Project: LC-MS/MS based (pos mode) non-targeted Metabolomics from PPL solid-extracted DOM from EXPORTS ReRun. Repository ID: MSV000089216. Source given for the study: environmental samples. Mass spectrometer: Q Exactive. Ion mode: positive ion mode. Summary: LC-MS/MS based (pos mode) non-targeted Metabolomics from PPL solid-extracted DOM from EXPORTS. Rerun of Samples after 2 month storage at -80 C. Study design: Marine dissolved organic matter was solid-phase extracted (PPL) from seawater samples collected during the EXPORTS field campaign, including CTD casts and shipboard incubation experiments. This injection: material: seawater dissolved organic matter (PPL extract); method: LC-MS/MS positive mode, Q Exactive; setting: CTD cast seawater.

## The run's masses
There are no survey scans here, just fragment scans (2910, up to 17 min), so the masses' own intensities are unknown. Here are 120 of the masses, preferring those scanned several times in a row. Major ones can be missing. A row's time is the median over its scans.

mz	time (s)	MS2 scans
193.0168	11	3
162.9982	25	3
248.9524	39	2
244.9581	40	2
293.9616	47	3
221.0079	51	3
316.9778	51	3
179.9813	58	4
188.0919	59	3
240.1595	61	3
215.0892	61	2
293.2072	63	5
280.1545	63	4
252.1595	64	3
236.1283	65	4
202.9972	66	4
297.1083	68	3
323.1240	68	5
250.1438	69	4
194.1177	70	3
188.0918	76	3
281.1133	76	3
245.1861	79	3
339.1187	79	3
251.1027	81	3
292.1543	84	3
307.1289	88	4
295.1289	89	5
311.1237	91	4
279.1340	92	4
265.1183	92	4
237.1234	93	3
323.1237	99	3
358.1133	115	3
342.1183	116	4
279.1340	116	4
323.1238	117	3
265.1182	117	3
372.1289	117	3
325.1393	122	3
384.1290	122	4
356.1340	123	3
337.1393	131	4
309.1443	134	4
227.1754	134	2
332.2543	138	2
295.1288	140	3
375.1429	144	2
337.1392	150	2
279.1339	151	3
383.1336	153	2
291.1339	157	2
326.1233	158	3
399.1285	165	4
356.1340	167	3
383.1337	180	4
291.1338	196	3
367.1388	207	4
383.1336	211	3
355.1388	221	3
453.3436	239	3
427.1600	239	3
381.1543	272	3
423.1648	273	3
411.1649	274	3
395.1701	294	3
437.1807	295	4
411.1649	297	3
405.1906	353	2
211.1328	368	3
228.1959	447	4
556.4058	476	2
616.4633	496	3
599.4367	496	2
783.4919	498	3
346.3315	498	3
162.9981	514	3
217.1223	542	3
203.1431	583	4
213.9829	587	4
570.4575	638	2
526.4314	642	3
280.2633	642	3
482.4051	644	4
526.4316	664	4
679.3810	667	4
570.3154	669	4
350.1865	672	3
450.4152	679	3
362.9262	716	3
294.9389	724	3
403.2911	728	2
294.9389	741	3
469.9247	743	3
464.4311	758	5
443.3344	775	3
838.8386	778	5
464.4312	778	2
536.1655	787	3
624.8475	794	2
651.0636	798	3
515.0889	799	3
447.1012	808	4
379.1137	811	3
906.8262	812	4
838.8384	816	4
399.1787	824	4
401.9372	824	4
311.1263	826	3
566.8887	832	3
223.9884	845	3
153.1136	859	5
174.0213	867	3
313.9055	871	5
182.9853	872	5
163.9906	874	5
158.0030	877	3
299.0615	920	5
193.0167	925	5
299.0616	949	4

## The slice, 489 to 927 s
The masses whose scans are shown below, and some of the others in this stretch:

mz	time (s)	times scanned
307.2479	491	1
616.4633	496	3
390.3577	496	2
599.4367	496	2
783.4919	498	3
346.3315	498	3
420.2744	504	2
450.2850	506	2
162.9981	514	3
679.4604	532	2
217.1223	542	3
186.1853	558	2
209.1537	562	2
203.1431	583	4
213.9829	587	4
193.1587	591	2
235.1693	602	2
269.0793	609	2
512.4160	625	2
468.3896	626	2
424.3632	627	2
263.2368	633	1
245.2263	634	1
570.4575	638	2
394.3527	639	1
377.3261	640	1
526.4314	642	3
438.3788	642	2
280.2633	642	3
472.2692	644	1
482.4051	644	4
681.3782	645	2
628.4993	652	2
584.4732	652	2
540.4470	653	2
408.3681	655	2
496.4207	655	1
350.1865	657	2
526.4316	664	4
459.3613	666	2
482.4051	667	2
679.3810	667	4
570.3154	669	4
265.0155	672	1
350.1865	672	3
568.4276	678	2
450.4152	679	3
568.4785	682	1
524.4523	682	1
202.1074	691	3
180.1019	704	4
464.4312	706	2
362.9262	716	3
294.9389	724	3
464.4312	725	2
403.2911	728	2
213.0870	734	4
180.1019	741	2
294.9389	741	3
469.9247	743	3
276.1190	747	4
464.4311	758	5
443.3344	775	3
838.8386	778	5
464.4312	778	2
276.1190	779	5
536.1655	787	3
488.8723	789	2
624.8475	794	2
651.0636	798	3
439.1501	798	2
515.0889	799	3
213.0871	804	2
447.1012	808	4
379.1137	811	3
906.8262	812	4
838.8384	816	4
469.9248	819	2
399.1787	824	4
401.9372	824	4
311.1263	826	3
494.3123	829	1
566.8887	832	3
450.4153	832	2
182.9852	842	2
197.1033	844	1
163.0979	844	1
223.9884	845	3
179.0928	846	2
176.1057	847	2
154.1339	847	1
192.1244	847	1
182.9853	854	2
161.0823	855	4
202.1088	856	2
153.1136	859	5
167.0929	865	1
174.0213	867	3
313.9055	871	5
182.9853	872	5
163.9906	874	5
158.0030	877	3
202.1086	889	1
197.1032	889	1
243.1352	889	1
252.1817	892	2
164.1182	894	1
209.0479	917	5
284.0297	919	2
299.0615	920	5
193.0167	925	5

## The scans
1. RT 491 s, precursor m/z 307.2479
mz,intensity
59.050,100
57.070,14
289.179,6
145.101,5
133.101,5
Likely formula C16H34O5 ([M+H]+, ion C16H35O5+). Confidence 0.94. Likely class: Organooxygen compounds.
Fragment ions:
- 57.070 = C4H9+
- 59.050 = C3H7O+
- 133.101 = C10H13+
- 145.101 = C11H13+

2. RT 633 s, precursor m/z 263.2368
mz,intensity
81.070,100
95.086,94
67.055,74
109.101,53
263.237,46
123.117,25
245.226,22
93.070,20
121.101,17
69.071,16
Ion formula C18H31O+; adduct and structure open. Confidence 1.00. Likely class: Fatty Acyls.
Fragment ions:
- 67.055 = C5H7+ loss of C13H24O
- 69.071 = C5H9+ loss of C13H22O
- 81.070 = C6H9+ loss of C12H22O
- 93.070 = C7H9+ loss of C11H22O
- 95.086 = C7H11+ loss of C11H20O
- 109.101 = C8H13+ loss of C10H18O
- 121.101 = C9H13+ loss of C9H18O
- 123.117 = C9H15+ loss of C9H16O
- 245.226 = C18H29+ loss of H2O
- 263.237 = precursor

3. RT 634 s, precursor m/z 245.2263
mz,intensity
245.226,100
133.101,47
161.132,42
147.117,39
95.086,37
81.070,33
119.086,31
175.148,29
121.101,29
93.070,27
Ion formula C18H29+; adduct and structure open. Confidence 1.00.
Fragment ions:
- 81.070 = C6H9+ loss of C12H20
- 93.070 = C7H9+ loss of C11H20
- 95.086 = C7H11+ loss of C11H18
- 119.086 = C9H11+ loss of C9H18
- 121.101 = C9H13+ loss of C9H16
- 133.101 = C10H13+ loss of C8H16
- 147.117 = C11H15+ loss of C7H14
- 161.132 = C12H17+ loss of C6H12
- 175.148 = C13H19+ loss of C5H10
- 245.226 = precursor

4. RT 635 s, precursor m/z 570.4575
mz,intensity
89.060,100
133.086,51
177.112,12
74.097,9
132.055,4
Likely formula C29H60O9 ([M+NH4]+, ion C29H64NO9+). Confidence 0.95.
Candidates for C29H60O9 [M+NH4]+, with the chance of each:
- 0.26 CCCCCCCCCCCC(C)OCCOCCOCCOCCOCCOCCOCCOCCO
- 0.14 CCCCCCCCCCCCCOCCOCCOCCOCCOCCOCCOCCOCCO
- 0.04 CCCCCCCCCCC(CC)OCCOCCOCCOCCOCCOCCOCCOCCO (in silico)
- 0.03 CCCCCCC(CCCCCC)OCCOCCOCCOCCOCCOCCOCCOCCO (in silico)
- 0.53 not listed
Fragment ions:
- 89.060 = C4H9O2+
- 133.086 = C6H13O3+
- 177.112 = C8H17O4+

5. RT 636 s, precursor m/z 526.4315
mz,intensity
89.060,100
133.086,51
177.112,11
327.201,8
Likely formula C27H56O8 ([M+NH4]+, ion C27H60NO8+). Confidence 0.98. Likely class: Organooxygen compounds.
Candidates for C27H56O8 [M+NH4]+, with the chance of each:
- 0.19 CCCCCCCCCCCCCOCCOCCOCCOCCOCCOCCOCCO
- 0.10 CCCCCCCCCCCC(C)OCCOCCOCCOCCOCCOCCOCCO (in silico)
- 0.71 not listed
Fragment ions:
- 327.201 = C14H31O8+ loss of C13H29N

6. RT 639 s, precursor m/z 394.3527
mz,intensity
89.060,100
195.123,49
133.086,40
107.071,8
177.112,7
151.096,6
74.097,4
Likely formula C21H44O5 ([M+NH4]+, ion C21H48NO5+). Confidence 0.98.
Candidates for C21H44O5 [M+NH4]+, with the chance of each:
- 0.13 2-[2-[2-(2-tridecoxyethoxy)ethoxy]ethoxy]ethanol, CCCCCCCCCCCCCOCCOCCOCCOCCO
- 0.06 2-[2-[2-(2-tridecan-7-yloxyethoxy)ethoxy]ethoxy]ethanol, CCCCCCC(CCCCCC)OCCOCCOCCOCCO
- 0.04 CCCCCCCCCCCC(C)OCCOCCOCCOCCO (in silico)
- 0.77 not listed
Fragment ions:
- 107.071 = C4H11O3+
- 151.096 = C6H15O4+
- 195.123 = C8H19O5+ loss of C13H29N

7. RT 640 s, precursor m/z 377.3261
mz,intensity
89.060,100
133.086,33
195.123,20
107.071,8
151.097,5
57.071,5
Comes out with scan 6, and the two masses fit one molecule, C21H44O5, as [M+NH4]+ there and [M+H]+ here. Tentatively 2-[2-[2-(2-tridecoxyethoxy)ethoxy]ethoxy]ethanol, CCCCCCCCCCCCCOCCOCCOCCOCCO or a related isomer (C21H44O5, [M+H]+). Confidence 0.57.
Fragment ions:
- 57.071 = C4H9+
- 107.071 = C4H11O3+
- 151.097 = C6H15O4+
- 195.123 = C8H19O5+ loss of C13H26

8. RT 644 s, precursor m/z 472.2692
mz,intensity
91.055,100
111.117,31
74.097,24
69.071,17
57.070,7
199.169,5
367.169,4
Ion formula C27H38NO6+; adduct and structure open. Confidence 0.95.
Fragment ions:
- 57.070 = C4H9+
- 69.071 = C5H9+
- 91.055 = C7H7+
- 111.117 = C8H15+
- 199.169 = C12H23O2+

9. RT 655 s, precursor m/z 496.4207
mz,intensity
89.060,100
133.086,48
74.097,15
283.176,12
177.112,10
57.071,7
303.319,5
Likely formula C26H54O7 ([M+NH4]+, ion C26H58NO7+). Confidence 0.94.
Fragment ions:
- 57.071 = C4H9+
- 283.176 = C12H27O7+

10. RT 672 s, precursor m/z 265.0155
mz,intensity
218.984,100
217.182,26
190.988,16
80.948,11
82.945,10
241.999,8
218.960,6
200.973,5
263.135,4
Reads as inorganic or metal-containing ion. Confidence 0.80.

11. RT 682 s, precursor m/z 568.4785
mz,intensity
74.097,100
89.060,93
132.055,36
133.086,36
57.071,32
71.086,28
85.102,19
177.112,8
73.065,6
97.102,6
Ion formula C30H66NO8+; adduct and structure open. Confidence 0.96.
Fragment ions:
- 57.071 = C4H9+
- 71.086 = C5H11+
- 73.065 = C4H9O+
- 85.102 = C6H13+
- 97.102 = C7H13+

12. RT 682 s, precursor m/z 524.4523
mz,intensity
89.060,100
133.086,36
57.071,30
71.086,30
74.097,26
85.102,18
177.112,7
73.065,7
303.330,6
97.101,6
Ion formula C28H62NO7+; adduct and structure open. Confidence 0.99. Likely class: Organooxygen compounds.
Fragment ions:
- 57.071 = C4H9+
- 71.086 = C5H11+
- 73.065 = C4H9O+
- 85.102 = C6H13+
- 97.101 = C7H13+

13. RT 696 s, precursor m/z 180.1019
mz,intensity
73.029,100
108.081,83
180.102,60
Ion formula C10H14NO2+; adduct and structure open. Confidence 1.00.
Candidates for C10H13NO2 [M+H]+, with the chance of each:
- 0.07 3-hydroxy-N-(4-methylphenyl)propanamide, Cc1ccc(NC(=O)CCO)cc1
- 0.03 5-(3-hydroxypropionyl)-2,3-dihydro-1H-pyrrolizine, O=C(CCO)c1ccc2n1CCC2
- 0.90 not listed
Fragment ions:
- 73.029 = C3H5O2+ loss of C7H9N
- 108.081 = C7H10N+ loss of C3H4O2
- 180.102 = precursor

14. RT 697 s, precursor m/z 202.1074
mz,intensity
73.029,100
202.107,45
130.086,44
Ion formula C9H16NO4+; adduct and structure open. Confidence 0.99.
Fragment ions:
- 73.029 = C3H5O2+ loss of C6H11NO2
- 130.086 = C6H12NO2+ loss of C3H4O2
- 202.107 = precursor

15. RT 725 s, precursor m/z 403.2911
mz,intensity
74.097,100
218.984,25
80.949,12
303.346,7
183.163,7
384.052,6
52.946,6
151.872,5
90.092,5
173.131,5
Fragments with one fitting formula: 90.092 C4H12NO+, 74.097 C4H12N+.

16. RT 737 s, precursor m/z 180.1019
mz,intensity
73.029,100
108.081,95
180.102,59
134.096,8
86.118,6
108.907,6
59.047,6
Ion formula C10H14NO2+; adduct and structure open. Confidence 1.00.
Candidates for C10H13NO2 [M+H]+, with the chance of each:
- 0.07 3-hydroxy-N-(4-methylphenyl)propanamide, Cc1ccc(NC(=O)CCO)cc1
- 0.03 5-(3-hydroxypropionyl)-2,3-dihydro-1H-pyrrolizine, O=C(CCO)c1ccc2n1CCC2
- 0.90 not listed
Fragment ions:
- 73.029 = C3H5O2+ loss of C7H9N
- 108.081 = C7H10N+ loss of C3H4O2
- 180.102 = precursor

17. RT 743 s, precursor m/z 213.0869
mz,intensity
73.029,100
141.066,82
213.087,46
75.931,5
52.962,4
Likely formula C9H12N2O4 ([M+H]+, ion C9H13N2O4+). Confidence 0.93.
Fragment ions:
- 73.029 = C3H5O2+ loss of C6H8N2O2
- 141.066 = C6H9N2O2+ loss of C3H4O2
- 213.087 = precursor

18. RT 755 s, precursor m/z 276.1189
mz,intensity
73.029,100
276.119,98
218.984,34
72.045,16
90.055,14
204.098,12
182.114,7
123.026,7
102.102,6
Ion formula C10H18N3O6+; adduct and structure open. Confidence 0.96.
Fragment ions:
- 72.045 = C3H6NO+
- 73.029 = C3H5O2+
- 90.055 = C3H8NO2+ loss of C7H10N2O4
- 102.102 = C4H12N3+ loss of C6H6O6
- 204.098 = C7H14N3O4+ loss of C3H4O2
- 276.119 = precursor

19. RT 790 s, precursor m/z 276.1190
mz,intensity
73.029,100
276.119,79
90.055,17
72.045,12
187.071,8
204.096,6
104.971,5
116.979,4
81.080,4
Ion formula C10H18N3O6+; adduct and structure open. Confidence 0.96.
Fragment ions:
- 72.045 = C3H6NO+
- 73.029 = C3H5O2+
- 90.055 = C3H8NO2+ loss of C7H10N2O4
- 187.071 = C7H11N2O4+ loss of C3H7NO2
- 276.119 = precursor

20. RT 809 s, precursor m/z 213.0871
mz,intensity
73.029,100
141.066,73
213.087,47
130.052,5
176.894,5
Likely formula C9H12N2O4 ([M+H]+, ion C9H13N2O4+). Confidence 0.91.
Fragment ions:
- 73.029 = C3H5O2+ loss of C6H8N2O2
- 141.066 = C6H9N2O2+ loss of C3H4O2
- 213.087 = precursor

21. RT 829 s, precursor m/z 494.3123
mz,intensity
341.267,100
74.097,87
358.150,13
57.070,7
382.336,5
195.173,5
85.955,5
Fragments with one fitting formula: 74.097 C4H12N+, 57.070 C4H9+.

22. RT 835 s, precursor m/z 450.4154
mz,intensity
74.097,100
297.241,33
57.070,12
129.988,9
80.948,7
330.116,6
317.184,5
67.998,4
Fragments with one fitting formula: 74.097 C4H12N+, 57.070 C4H9+.

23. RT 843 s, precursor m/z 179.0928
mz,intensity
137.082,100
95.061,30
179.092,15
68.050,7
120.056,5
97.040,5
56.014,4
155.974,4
Ion formula C8H11N4O+; adduct and structure open. Confidence 1.00.
Fragment ions:
- 56.014 = C2H2NO+ loss of C6H9N3
- 68.050 = C4H6N+ loss of C4H5N3O
- 95.061 = C5H7N2+ loss of C3H4N2O
- 97.040 = C4H5N2O+ loss of C4H6N2
- 120.056 = C6H6N3+ loss of C2H5NO
- 137.082 = C6H9N4+ loss of C2H2O
- 179.092 = precursor

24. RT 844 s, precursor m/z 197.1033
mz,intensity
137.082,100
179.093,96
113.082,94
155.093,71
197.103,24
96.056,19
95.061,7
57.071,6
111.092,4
Likely formula C8H12N4O2 ([M+H]+, ion C8H13N4O2+). Confidence 0.99.
Fragment ions:
- 57.071 = C4H9+ loss of C4H4N4O2
- 95.061 = C5H7N2+ loss of C3H6N2O2
- 96.056 = C4H6N3+ loss of C4H7NO2
- 111.092 = C6H11N2+ loss of C2H2N2O2
- 113.082 = C4H9N4+ loss of C4H4O2
- 137.082 = C6H9N4+ loss of C2H4O2
- 155.093 = C6H11N4O+ loss of C2H2O
- 179.093 = C8H11N4O+ loss of H2O
- 197.103 = precursor

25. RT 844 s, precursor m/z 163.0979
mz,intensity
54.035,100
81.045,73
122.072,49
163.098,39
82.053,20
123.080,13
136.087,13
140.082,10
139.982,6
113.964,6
Ion formula C8H11N4+; adduct and structure open. Confidence 1.00.
Fragment ions:
- 54.035 = C3H4N+ loss of C5H7N3
- 81.045 = C4H5N2+ loss of C4H6N2
- 122.072 = C6H8N3+ loss of C2H3N
- 123.080 = C6H9N3+•
- 136.087 = C7H10N3+ loss of HCN
- 163.098 = precursor

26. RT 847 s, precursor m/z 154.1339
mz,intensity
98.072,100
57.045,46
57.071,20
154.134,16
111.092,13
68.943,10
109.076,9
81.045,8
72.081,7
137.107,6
Ion formula C8H16N3+; adduct and structure open. Confidence 0.99.
Fragment ions:
- 57.045 = C2H5N2+ loss of C6H11N
- 57.071 = C4H9+ loss of C4H7N3
- 72.081 = C4H10N+ loss of C4H6N2
- 81.045 = C4H5N2+ loss of C4H11N
- 98.072 = C4H8N3+ loss of C4H8
- 109.076 = C6H9N2+ loss of C2H7N
- 111.092 = C6H11N2+ loss of C2H5N
- 137.107 = C8H13N2+ loss of NH3
- 154.134 = precursor

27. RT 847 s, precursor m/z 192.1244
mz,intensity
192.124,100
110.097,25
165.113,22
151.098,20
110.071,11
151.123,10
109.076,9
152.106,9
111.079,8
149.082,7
Ion formula C9H14N5+; adduct and structure open. Confidence 1.00.
Fragment ions:
- 109.076 = C6H9N2+ loss of C3H5N3
- 110.071 = C5H8N3+ loss of C4H6N2
- 110.097 = C7H12N+ loss of C2H2N4
- 149.082 = C7H9N4+ loss of C2H5N
- 151.098 = C7H11N4+ loss of C2H3N
- 152.106 = C7H12N4+•
- 165.113 = C8H13N4+ loss of HCN
- 192.124 = precursor

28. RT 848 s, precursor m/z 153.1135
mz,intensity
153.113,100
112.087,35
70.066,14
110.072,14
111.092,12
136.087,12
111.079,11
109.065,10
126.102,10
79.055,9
Ion formula C7H13N4+; adduct and structure open. Confidence 0.99.
Fragment ions:
- 70.066 = C4H8N+ loss of C3H5N3
- 110.072 = C5H8N3+ loss of C2H5N
- 111.092 = C6H11N2+ loss of CH2N2
- 112.087 = C5H10N3+ loss of C2H3N
- 126.102 = C6H12N3+ loss of HCN
- 136.087 = C7H10N3+ loss of NH3
- 153.113 = precursor

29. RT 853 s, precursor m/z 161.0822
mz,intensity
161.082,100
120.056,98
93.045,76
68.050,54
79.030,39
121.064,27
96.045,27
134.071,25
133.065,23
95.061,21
Ion formula C8H9N4+; adduct and structure open. Confidence 1.00.
Fragment ions:
- 68.050 = C4H6N+ loss of C4H3N3
- 79.030 = C4H3N2+ loss of C4H6N2
- 93.045 = C5H5N2+ loss of C3H4N2
- 95.061 = C5H7N2+ loss of C3H2N2
- 120.056 = C6H6N3+ loss of C2H3N
- 121.064 = C6H7N3+•
- 133.065 = C7H7N3+•
- 134.071 = C7H8N3+ loss of HCN
- 161.082 = precursor

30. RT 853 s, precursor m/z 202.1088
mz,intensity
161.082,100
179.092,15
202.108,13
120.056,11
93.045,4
Ion formula C10H12N5+; adduct and structure open. Confidence 1.00.
Fragment ions:
- 93.045 = C5H5N2+ loss of C5H7N3
- 120.056 = C6H6N3+ loss of C4H6N2
- 161.082 = C8H9N4+ loss of C2H3N
- 202.108 = precursor

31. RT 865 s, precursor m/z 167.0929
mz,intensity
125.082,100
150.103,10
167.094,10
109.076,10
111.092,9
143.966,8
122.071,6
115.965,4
Likely formula C7H10N4O ([M+H]+, ion C7H11N4O+). Confidence 0.92.
Fragment ions:
- 109.076 = C6H9N2+ loss of CH2N2O
- 111.092 = C6H11N2+ loss of CN2O
- 122.071 = C6H8N3+ loss of CH3NO
- 125.082 = C5H9N4+ loss of C2H2O
- 167.094 = precursor

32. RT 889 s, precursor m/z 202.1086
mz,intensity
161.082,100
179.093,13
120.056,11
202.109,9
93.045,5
Ion formula C10H12N5+; adduct and structure open. Confidence 1.00.
Fragment ions:
- 93.045 = C5H5N2+ loss of C5H7N3
- 120.056 = C6H6N3+ loss of C4H6N2
- 161.082 = C8H9N4+ loss of C2H3N
- 202.109 = precursor

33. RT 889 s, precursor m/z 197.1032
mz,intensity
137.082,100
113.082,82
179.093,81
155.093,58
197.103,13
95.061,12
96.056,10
Likely formula C8H12N4O2 ([M+H]+, ion C8H13N4O2+). Confidence 0.99.
Fragment ions:
- 95.061 = C5H7N2+ loss of C3H6N2O2
- 96.056 = C4H6N3+ loss of C4H7NO2
- 113.082 = C4H9N4+ loss of C4H4O2
- 137.082 = C6H9N4+ loss of C2H4O2
- 155.093 = C6H11N4O+ loss of C2H2O
- 179.093 = C8H11N4O+ loss of H2O
- 197.103 = precursor

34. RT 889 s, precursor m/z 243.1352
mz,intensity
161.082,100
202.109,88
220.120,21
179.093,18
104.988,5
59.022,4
Ion formula C12H15N6+; adduct and structure open. Another ion of the same compound would help confirm this. Confidence 0.98.
Fragment ions:
- 161.082 = C8H9N4+ loss of C4H6N2
- 202.109 = C10H12N5+ loss of C2H3N

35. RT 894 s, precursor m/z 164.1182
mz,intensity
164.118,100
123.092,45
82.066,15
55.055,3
Ion formula C9H14N3+; adduct and structure open. Confidence 1.00.
Fragment ions:
- 55.055 = C4H7+ loss of C5H7N3
- 82.066 = C5H8N+ loss of C4H6N2
- 123.092 = C7H11N2+ loss of C2H3N
- 164.118 = precursor

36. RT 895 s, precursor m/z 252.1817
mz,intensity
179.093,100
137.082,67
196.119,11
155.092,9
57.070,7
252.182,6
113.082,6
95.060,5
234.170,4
Likely formula C12H21N5O ([M+H]+, ion C12H22N5O+). Confidence 0.96.
Fragment ions:
- 57.070 = C4H9+ loss of C8H13N5O
- 95.060 = C5H7N2+ loss of C7H15N3O
- 113.082 = C4H9N4+ loss of C8H13NO
- 137.082 = C6H9N4+ loss of C6H13NO
- 155.092 = C6H11N4O+ loss of C6H11N
- 179.093 = C8H11N4O+ loss of C4H11N
- 252.182 = precursor

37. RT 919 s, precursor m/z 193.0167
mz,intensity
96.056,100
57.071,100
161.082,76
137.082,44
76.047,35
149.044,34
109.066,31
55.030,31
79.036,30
Probably not a sample metabolite as such: magnesium adduct ion, MgC8H9O2S+. A better scan would help confirm this. Confidence 0.92.

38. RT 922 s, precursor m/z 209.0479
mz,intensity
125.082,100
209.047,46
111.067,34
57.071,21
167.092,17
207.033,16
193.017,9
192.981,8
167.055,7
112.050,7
Fragments with one fitting formula: 111.067 C4H7N4+.

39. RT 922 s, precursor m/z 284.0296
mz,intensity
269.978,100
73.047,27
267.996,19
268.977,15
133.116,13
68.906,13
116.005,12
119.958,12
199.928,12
Reads as inorganic or metal-containing ion. Confidence 0.80.

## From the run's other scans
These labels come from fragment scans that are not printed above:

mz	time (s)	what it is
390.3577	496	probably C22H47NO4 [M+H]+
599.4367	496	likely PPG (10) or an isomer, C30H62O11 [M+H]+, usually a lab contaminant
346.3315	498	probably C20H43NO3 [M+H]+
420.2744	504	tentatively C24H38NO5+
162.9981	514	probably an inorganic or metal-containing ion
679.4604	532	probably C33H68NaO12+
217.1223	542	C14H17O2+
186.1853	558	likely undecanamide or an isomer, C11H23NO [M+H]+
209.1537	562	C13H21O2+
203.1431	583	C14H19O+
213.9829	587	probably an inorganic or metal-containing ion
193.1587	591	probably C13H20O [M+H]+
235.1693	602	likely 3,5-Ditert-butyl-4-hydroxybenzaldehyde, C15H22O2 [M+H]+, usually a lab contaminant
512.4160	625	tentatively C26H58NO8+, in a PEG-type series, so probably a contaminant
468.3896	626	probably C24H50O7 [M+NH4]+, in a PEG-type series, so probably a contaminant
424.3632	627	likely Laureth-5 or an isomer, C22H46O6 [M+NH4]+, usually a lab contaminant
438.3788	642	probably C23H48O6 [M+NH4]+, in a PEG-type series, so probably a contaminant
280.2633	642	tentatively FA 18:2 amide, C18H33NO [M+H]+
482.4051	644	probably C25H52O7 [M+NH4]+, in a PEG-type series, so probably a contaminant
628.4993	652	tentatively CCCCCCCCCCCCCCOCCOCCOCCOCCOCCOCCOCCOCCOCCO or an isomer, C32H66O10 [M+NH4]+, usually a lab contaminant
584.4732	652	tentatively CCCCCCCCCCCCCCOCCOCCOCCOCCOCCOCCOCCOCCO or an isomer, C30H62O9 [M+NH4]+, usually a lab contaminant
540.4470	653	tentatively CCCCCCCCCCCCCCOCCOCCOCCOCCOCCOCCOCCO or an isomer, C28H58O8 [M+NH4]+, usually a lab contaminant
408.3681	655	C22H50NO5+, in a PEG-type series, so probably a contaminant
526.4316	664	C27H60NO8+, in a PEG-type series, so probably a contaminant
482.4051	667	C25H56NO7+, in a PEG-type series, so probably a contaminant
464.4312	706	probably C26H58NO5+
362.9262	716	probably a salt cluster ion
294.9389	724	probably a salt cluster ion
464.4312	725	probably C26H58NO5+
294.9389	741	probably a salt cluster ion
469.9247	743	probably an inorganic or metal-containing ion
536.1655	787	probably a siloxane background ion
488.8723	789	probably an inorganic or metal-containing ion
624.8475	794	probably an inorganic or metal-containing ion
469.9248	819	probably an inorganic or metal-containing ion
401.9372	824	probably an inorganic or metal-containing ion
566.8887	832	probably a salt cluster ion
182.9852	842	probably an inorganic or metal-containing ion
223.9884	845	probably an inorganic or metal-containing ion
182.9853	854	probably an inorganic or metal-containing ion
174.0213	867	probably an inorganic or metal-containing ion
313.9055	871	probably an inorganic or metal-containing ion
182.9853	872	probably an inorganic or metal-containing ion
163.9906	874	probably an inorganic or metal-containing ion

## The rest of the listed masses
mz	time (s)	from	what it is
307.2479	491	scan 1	probably C16H34O5 [M+H]+
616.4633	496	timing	probably [M+NH4]+ of the molecule that gives 599.4367 (likely PPG (10) or an isomer), usually a lab contaminant
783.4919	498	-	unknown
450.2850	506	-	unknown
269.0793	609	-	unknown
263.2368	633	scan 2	C18H31O+
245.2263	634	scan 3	C18H29+
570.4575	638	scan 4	probably C29H60O9 [M+NH4]+, in a PEG-type series, so probably a contaminant
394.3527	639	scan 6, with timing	probably [M+NH4]+ of the molecule that gives 377.3261 (C21H44O5), usually a lab contaminant
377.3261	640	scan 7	tentatively 2-[2-[2-(2-tridecoxyethoxy)ethoxy]ethoxy]ethanol or an isomer, C21H44O5 [M+H]+, usually a lab contaminant
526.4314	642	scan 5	probably C27H56O8 [M+NH4]+, in a PEG-type series, so probably a contaminant
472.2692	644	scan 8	C27H38NO6+
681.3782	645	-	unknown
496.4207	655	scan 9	probably C26H54O7 [M+NH4]+, in a PEG-type series, so probably a contaminant
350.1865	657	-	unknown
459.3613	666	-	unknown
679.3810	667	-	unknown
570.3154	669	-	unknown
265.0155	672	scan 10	probably an inorganic or metal-containing ion
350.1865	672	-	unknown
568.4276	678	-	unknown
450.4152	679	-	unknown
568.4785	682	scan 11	C30H66NO8+, in a PEG-type series, so probably a contaminant
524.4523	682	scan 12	C28H62NO7+, in a PEG-type series, so probably a contaminant
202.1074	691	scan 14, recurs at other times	C9H16NO4+ (perhaps background, or a peak's tail)
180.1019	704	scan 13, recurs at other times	C10H14NO2+ (perhaps background, or a peak's tail)
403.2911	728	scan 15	unknown
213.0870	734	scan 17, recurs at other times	probably C9H12N2O4 [M+H]+ (perhaps background, or a peak's tail)
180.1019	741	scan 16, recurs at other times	C10H14NO2+ (perhaps background, or a peak's tail)
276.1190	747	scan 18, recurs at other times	C10H18N3O6+ (perhaps background, or a peak's tail)
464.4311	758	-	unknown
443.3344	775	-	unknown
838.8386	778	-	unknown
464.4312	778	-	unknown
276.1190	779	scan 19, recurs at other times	C10H18N3O6+ (perhaps background, or a peak's tail)
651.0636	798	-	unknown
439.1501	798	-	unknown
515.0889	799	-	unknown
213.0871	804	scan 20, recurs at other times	probably C9H12N2O4 [M+H]+ (perhaps background, or a peak's tail)
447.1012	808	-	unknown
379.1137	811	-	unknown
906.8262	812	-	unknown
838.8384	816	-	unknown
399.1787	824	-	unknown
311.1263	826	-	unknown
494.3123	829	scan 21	unknown
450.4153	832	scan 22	unknown
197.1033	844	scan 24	probably C8H12N4O2 [M+H]+
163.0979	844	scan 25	C8H11N4+
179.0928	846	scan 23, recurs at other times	C8H11N4O+ (perhaps background, or a peak's tail)
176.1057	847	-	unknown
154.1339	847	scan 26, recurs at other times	C8H16N3+ (perhaps background, or a peak's tail)
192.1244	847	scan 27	C9H14N5+
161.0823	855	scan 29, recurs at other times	C8H9N4+ (perhaps background, or a peak's tail)
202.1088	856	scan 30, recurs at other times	C10H12N5+ (perhaps background, or a peak's tail)
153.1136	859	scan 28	C7H13N4+
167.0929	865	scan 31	probably C7H10N4O [M+H]+
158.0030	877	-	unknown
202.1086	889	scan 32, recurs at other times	C10H12N5+ (perhaps background, or a peak's tail)
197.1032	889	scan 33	probably C8H12N4O2 [M+H]+
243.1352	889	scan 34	probably C12H15N6+
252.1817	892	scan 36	probably C12H21N5O [M+H]+
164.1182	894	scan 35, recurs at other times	C9H14N3+ (perhaps background, or a peak's tail)
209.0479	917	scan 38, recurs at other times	unknown (perhaps background, or a peak's tail)
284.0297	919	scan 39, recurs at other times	probably an inorganic or metal-containing ion (perhaps background, or a peak's tail)
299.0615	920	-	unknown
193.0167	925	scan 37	probably a magnesium adduct ion

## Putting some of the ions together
- At 496 s, 2 masses probably come from one molecule, likely PPG (10) or an isomer (C30H62O11), usually a lab contaminant: 599.4367 [M+H]+ and 616.4633 [M+NH4]+.
- At 640 s, 2 masses probably come from one molecule, tentatively 2-[2-[2-(2-tridecoxyethoxy)ethoxy]ethoxy]ethanol or an isomer (C21H44O5), usually a lab contaminant: 377.3261 [M+H]+ and 394.3527 [M+NH4]+.